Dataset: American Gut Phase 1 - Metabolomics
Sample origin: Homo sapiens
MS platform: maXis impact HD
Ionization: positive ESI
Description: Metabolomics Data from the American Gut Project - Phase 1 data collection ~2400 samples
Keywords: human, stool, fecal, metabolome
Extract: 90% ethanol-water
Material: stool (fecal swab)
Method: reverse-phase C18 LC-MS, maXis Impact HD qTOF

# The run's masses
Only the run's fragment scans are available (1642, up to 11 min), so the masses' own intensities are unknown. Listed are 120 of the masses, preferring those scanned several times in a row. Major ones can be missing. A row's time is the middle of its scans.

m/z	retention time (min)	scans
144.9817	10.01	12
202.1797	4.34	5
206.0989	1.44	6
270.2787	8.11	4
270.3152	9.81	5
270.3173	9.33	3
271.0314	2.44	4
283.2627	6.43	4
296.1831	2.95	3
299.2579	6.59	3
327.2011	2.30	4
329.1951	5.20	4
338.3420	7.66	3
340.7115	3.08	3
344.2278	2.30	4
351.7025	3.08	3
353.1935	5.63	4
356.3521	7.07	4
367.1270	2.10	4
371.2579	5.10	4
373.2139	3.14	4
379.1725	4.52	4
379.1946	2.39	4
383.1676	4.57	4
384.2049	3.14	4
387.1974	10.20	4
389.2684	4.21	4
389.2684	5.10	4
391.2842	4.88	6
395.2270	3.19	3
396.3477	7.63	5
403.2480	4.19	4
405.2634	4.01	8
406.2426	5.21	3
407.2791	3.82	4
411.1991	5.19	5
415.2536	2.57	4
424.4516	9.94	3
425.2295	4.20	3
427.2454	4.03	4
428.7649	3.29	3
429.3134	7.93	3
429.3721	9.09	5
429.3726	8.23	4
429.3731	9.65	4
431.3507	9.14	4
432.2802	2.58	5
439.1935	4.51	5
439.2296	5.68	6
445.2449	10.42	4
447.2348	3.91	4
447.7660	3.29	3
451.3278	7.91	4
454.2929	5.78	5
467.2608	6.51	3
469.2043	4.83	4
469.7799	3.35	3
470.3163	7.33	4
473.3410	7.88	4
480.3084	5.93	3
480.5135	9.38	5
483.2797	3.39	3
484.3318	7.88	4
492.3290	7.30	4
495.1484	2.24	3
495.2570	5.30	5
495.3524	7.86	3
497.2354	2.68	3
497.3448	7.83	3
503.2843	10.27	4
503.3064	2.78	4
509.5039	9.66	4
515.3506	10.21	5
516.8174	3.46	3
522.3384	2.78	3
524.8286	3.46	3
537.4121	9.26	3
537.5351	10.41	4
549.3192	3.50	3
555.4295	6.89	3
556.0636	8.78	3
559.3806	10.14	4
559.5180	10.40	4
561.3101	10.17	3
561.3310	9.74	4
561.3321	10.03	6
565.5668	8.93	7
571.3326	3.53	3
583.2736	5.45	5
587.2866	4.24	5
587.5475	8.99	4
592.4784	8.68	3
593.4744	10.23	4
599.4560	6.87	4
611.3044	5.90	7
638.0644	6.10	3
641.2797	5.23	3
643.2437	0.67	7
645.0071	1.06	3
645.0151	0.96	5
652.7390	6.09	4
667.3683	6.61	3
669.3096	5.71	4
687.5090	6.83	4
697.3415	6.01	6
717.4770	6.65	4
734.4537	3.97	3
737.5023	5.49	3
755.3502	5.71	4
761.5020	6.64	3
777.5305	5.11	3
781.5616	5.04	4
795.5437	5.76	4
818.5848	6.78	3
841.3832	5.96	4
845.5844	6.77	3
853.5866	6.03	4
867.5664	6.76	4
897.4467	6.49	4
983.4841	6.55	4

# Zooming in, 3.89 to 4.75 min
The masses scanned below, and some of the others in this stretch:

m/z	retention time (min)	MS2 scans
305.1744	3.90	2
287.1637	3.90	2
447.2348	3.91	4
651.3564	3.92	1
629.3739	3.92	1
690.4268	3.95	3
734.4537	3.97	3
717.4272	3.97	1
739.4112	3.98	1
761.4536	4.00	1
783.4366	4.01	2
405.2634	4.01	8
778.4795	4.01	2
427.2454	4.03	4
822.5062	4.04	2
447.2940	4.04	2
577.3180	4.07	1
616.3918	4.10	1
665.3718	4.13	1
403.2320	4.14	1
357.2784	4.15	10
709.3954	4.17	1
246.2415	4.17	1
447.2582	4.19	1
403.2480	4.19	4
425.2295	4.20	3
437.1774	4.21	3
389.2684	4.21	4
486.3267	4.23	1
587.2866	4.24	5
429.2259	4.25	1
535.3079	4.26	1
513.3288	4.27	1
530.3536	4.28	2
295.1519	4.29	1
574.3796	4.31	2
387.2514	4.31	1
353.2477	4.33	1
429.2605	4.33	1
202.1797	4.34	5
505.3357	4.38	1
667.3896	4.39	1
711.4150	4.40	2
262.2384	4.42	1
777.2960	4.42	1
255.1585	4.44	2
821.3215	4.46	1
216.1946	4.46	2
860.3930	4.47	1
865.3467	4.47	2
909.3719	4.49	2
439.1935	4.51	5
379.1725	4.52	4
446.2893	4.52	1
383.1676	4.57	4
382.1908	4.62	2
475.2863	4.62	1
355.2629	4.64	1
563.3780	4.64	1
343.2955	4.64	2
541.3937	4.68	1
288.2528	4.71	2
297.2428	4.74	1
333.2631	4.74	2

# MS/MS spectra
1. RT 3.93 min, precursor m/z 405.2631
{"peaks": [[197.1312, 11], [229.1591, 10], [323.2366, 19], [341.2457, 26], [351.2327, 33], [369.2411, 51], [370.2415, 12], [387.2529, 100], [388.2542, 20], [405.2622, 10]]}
Ion C24H37O5+, likely [M+H]+ of C24H36O5; structure open. Class: Steroids and steroid derivatives.
Fragment ions: m/z 405.2622 C24H37O5+ (precursor); m/z 387.2529 C24H35O4+ (H2O lost); m/z 369.2411 C24H33O3+ (2 H2O lost); m/z 341.2457 C23H33O2+ (CH2O2 + H2O lost); m/z 323.2366 C23H31O+; m/z 197.1312 C15H17+
Chance of each structure for C24H36O5 [M+H]+: 7beta-hydroxy-3,12-dioxo-5beta-cholan-24-oate, CC(CCC(=O)O)C1CCC2C3C(O)CC4CC(=O)CCC4(C)C3CC(=O)C12C (19%); 3alpha-Hydroxy-1,7-dioxo-5beta-cholan-24-oic Acid, CC(CCC(=O)O)C1CCC2C3C(=O)CC4CC(O)CC(=O)C4(C)C3CCC12C (5%); 6,7-diketolithocholic acid, CC(CCC(=O)O)C1CCC2C3C(=O)C(=O)C4CC(O)CCC4(C)C3CCC12C (5%); 2beta,3beta-Dihydroxy-6-oxo-5alpha-chol-7-en-24-oic acid, CC(CCC(=O)O)C1CCC2C3=CC(=O)C4CC(O)C(O)CC4(C)C3CCC21C (3%); something else (68%)

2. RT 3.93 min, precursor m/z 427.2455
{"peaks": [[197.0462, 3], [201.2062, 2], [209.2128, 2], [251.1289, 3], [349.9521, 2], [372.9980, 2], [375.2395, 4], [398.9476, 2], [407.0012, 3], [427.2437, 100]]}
Elutes with scan 1, and the two masses fit one molecule, C24H36O5, as [M+H]+ there and [M+Na]+ here. The ion is then C24H36NaO5+.

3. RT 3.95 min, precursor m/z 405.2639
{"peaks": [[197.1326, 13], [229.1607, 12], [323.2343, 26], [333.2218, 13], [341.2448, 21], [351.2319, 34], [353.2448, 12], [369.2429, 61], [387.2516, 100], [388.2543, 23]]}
Ion C24H37O5+, likely [M+H]+ of C24H36O5; structure open.

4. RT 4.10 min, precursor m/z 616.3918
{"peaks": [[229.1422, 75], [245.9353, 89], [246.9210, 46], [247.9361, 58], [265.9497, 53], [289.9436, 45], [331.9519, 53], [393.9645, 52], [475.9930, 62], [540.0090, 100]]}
Tentative composition C28H58NO13+. A better scan would help confirm this. Much of the strong signal is not assigned to this ion.

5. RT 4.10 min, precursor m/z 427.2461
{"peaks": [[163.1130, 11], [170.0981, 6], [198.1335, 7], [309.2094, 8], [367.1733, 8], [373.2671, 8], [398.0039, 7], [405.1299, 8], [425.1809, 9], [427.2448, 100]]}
Appears at about the same time as scan 1, and together they fit one molecule, C24H36O5, as [M+H]+ there and [M+Na]+ here. Without that clue: Tentative composition C26H35O5+. A better scan would help confirm this.

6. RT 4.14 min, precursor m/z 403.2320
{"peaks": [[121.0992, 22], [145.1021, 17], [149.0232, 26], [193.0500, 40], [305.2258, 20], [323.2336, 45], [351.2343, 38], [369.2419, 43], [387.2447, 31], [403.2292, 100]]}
No formula scored well. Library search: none.

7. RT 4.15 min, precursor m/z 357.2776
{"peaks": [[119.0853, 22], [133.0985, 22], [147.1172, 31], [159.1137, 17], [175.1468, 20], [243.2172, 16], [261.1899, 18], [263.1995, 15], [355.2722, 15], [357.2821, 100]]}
By mass alone: 119.0853 C9H11+. No formula scored well. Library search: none.

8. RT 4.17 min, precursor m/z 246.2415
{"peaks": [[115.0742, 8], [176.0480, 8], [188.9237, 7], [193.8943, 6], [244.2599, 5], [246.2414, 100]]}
Tentative composition C14H32NO2+. A better scan would help confirm this.

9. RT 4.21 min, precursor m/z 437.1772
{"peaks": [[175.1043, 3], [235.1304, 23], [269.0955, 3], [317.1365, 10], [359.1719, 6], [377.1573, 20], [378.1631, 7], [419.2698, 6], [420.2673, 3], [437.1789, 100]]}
Tentative composition C20H30NaO9+.
Fragment ions: m/z 437.1789 C20H30NaO9+ (precursor); m/z 377.1573 C20H25O7+; m/z 317.1365 C18H21O5+; m/z 235.1304 C12H20NaO3+

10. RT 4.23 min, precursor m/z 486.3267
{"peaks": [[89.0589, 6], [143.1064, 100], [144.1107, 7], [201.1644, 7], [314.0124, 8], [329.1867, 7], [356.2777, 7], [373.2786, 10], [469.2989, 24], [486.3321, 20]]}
Tentative composition C22H48NO10+. This ion alone may not settle the call.
Fragment ions: m/z 469.2989 C22H45O10+ (NH3 lost); m/z 356.2777 C20H38NO4+; m/z 143.1064 C8H15O2+; m/z 89.0589 C4H9O2+

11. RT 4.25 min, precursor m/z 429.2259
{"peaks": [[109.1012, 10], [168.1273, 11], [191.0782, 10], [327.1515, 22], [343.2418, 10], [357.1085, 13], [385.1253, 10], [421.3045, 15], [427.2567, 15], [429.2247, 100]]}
By mass alone: 109.1012 C8H13+. No formula scored well. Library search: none.

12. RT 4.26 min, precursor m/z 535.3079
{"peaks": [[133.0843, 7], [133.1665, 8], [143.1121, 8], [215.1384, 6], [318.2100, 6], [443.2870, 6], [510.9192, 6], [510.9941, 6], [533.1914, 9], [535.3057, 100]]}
Tentative composition C24H48NaO11+. This ion alone may not settle the call.

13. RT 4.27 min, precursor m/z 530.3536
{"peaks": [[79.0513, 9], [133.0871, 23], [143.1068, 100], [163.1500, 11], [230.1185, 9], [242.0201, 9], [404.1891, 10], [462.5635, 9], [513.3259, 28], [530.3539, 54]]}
The ion is C24H52NO11+. Class: Fatty Acyls. A better scan would help confirm this.
Fragment ions: m/z 530.3539 C24H52NO11+ (precursor); m/z 513.3259 C24H49O11+ (NH3 lost); m/z 143.1068 C8H15O2+

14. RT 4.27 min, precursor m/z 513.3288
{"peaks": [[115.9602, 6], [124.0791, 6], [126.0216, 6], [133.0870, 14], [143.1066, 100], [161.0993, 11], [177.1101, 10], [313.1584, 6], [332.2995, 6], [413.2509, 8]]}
Tentative composition C24H49O11+. A better scan would help confirm this.
Fragment ions: m/z 413.2509 C22H37O7+; m/z 143.1066 C8H15O2+

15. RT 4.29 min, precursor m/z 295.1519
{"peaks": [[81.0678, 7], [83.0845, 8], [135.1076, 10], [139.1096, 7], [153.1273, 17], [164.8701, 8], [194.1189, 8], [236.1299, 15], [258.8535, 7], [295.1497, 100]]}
Tentative composition C14H24NaO5+. A better scan would help confirm this.

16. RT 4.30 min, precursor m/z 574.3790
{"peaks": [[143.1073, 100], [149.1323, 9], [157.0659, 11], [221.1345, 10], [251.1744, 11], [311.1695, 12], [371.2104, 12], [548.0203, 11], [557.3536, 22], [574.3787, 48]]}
Tentative composition C26H56NO12+.

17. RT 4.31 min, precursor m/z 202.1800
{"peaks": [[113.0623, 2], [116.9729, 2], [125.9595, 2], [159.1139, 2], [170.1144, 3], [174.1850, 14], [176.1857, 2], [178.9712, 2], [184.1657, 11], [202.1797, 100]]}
Ion C11H24NO2+, likely [M+H]+ of C11H23NO2; structure open.

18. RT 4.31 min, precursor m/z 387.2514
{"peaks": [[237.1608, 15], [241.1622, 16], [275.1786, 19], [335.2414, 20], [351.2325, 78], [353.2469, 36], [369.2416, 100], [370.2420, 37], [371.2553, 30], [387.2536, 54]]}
The ion is C24H35O4+. A better scan would help confirm this.

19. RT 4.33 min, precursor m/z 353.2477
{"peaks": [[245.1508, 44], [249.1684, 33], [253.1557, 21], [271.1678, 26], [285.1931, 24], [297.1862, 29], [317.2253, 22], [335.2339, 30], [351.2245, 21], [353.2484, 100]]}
Losses from the precursor: 2 H2O to 317.2253. No formula scored well. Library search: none.

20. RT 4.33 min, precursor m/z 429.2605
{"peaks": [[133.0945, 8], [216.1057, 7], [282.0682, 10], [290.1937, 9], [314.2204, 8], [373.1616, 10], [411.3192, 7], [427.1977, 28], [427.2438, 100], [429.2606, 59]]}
Tentative composition C24H38NaO5+.

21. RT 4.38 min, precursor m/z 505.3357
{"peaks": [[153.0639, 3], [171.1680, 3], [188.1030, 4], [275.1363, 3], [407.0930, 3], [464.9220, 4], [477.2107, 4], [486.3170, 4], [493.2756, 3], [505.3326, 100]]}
Tentative composition C24H50NaO9+. This ion alone may not settle the call.

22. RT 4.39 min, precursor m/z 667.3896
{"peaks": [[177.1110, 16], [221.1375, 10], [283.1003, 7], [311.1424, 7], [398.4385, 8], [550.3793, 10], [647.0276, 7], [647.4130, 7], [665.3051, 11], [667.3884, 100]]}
Tentative composition C30H60NaO14+. This ion alone may not settle the call.

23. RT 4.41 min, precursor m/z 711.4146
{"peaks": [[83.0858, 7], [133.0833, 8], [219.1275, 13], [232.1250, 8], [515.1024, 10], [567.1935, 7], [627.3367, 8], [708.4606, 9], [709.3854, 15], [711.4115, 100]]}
Tentative composition C32H64NaO15+. This ion alone may not settle the call.

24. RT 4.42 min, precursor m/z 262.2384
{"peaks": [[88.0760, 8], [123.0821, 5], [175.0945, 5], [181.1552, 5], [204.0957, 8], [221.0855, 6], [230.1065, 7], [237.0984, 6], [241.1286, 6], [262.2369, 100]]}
Tentative composition C14H32NO3+. A better scan would help confirm this.

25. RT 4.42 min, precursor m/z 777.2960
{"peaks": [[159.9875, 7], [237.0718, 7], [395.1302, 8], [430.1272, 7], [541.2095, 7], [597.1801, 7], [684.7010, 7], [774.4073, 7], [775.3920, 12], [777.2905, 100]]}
Tentative composition C39H45N4O13+. A better scan would help confirm this.

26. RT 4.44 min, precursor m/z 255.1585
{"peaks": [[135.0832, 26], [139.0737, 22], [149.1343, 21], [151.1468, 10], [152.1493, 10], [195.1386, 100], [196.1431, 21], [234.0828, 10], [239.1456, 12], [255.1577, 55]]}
Tentative composition C14H23O4+. A better scan would help confirm this.

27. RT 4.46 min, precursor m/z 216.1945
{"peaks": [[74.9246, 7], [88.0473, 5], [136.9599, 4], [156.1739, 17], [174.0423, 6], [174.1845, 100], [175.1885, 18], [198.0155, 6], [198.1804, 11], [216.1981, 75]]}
Losses from the precursor: C2H2O to 174.1845, C2H4O2 to 156.1739. By mass alone: 174.1845 C10H24NO+, 156.1739 C10H22N+. No formula scored well. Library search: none.

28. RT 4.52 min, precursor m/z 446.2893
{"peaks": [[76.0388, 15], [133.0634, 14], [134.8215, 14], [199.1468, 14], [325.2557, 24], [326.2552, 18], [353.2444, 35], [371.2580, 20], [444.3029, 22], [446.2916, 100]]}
By mass alone: 76.0388 C2H6NO2+. No formula scored well. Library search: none.

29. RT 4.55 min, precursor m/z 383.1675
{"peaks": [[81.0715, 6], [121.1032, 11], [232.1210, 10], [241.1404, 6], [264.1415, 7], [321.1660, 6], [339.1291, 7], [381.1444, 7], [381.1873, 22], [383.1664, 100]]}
Tentative composition C17H28NaO8+. A better scan would help confirm this.

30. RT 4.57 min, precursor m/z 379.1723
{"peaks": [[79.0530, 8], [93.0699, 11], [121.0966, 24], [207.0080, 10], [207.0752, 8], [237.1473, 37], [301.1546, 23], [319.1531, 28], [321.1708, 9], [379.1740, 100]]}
By mass alone: 121.0966 C4H13N2O2+, 93.0699 C7H9+. No formula scored well. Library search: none.

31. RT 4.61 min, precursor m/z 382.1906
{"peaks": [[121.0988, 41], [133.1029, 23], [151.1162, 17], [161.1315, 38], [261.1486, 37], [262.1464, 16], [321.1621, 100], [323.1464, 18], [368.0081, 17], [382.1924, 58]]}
By mass alone: 161.1315 C12H17+. No formula scored well. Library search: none.

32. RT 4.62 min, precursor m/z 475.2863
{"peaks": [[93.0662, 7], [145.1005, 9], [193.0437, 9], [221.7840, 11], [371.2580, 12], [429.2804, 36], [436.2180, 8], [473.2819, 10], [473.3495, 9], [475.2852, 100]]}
Losses from the precursor: CH2O2 to 429.2804. By mass alone: 145.1005 C11H13+. No formula scored well. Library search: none.

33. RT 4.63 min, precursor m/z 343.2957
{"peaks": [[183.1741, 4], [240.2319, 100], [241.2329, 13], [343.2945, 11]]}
The ion is C19H39N2O3+. Class: Carboxylic acids and derivatives. A better scan would help confirm this.
Fragment ions: m/z 343.2945 C19H39N2O3+ (precursor); m/z 240.2319 C15H30NO+; m/z 183.1741 C12H23O+

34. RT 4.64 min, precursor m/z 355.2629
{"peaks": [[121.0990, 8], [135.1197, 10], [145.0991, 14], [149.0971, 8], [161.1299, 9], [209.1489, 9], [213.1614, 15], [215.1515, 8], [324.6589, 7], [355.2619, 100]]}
The ion is C24H35O2+. A better scan would help confirm this.

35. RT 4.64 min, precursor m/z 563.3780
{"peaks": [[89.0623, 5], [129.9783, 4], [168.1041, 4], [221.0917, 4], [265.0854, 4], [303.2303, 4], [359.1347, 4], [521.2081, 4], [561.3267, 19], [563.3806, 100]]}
No formula scored well. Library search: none.

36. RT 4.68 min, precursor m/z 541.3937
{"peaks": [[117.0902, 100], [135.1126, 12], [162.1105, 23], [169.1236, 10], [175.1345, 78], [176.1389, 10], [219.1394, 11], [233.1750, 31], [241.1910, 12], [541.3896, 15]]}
Likely PPG (9), CC(O)COC(C)COC(C)COC(C)COC(C)COC(C)COC(C)COC(C)COC(C)CO (C27H56O10, [M+H]+).

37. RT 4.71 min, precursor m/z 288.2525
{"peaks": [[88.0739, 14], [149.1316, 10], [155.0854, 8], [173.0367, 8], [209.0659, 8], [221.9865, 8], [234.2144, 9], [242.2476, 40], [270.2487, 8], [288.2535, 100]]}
Tentative composition C16H34NO3+.

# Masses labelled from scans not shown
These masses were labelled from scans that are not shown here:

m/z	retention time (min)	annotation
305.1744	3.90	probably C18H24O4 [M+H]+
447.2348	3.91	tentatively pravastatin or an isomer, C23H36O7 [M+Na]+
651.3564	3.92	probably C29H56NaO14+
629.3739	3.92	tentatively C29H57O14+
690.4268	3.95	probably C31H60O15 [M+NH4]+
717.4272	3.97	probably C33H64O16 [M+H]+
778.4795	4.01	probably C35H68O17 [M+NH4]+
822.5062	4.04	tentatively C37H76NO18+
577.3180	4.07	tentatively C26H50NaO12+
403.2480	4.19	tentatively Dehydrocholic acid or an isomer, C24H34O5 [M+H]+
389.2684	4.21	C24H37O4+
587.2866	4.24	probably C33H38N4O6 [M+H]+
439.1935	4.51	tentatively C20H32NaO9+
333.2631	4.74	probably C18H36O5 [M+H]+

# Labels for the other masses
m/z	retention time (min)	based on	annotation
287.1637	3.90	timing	probably [M+H-H2O]+ of the molecule that gives 305.1744 (C18H24O4)
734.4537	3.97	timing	probably [M+NH4]+ of the molecule that gives 717.4272 (C33H64O16)
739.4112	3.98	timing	probably [M+Na]+ of the molecule that gives 717.4272 (C33H64O16)
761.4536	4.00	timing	probably [M+H]+ of the molecule that gives 778.4795 (C35H68O17)
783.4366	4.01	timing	probably [M+Na]+ of the molecule that gives 778.4795 (C35H68O17)
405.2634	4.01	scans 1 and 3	probably C24H36O5 [M+H]+
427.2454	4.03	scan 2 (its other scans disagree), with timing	probably [M+Na]+ of the molecule that gives 405.2634 (C24H36O5)
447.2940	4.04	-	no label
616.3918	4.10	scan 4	tentatively C28H58NO13+ (the spectrum may be mixed)
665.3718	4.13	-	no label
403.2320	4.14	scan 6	no label
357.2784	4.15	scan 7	no label
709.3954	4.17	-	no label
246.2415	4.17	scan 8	tentatively C14H32NO2+
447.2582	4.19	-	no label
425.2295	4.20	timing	probably [M+Na]+ of the molecule that gives 403.2480 (tentatively Dehydrocholic acid or an isomer)
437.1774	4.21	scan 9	tentatively C20H30NaO9+
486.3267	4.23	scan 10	tentatively C22H48NO10+
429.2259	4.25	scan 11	no label
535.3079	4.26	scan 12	tentatively C24H48NaO11+
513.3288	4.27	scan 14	tentatively C24H49O11+
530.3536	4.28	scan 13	probably C24H52NO11+
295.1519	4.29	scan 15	tentatively C14H24NaO5+
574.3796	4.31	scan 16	tentatively C26H56NO12+
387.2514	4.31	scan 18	probably C24H35O4+
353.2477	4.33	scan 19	no label
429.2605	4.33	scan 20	tentatively C24H38NaO5+
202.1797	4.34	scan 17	probably C11H23NO2 [M+H]+
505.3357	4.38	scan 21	tentatively C24H50NaO9+
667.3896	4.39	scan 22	tentatively C30H60NaO14+
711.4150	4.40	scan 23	tentatively C32H64NaO15+
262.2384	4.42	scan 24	tentatively C14H32NO3+
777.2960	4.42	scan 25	tentatively C39H45N4O13+
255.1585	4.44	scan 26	tentatively C14H23O4+
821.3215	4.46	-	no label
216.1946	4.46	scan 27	no label
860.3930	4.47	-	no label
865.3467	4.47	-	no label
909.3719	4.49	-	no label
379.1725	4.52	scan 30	no label
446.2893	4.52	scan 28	no label
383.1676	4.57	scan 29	tentatively C17H28NaO8+
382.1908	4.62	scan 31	no label
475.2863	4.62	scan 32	no label
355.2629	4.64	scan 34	probably C24H35O2+
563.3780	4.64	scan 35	no label
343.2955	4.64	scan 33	probably C19H39N2O3+
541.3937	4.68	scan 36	likely PPG (9), C27H56O10 [M+H]+, usually a lab contaminant
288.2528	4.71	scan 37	tentatively C16H34NO3+
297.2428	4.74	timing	probably [M+H-2H2O]+ of the molecule that gives 333.2631 (C18H36O5)

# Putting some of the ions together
- At 3.90 min, 2 masses probably come from one molecule, C18H24O4: 305.1744 [M+H]+ and 287.1637 [M+H-H2O]+.
- At 3.97 min, 3 masses probably come from one molecule, C33H64O16: 717.4272 [M+H]+, 739.4112 [M+Na]+ and 734.4537 [M+NH4]+.
- At 4.01 min, 2 masses probably come from one molecule, C24H36O5: 405.2634 [M+H]+ and 427.2454 [M+Na]+.
- At 4.01 min, 3 masses probably come from one molecule, C35H68O17: 778.4795 [M+NH4]+, 761.4536 [M+H]+ and 783.4366 [M+Na]+.
- At 4.19 min, 2 masses probably come from one molecule, tentatively Dehydrocholic acid or an isomer (C24H34O5): 403.2480 [M+H]+ and 425.2295 [M+Na]+.
- At 4.74 min, 2 masses probably come from one molecule, C18H36O5: 333.2631 [M+H]+ and 297.2428 [M+H-2H2O]+.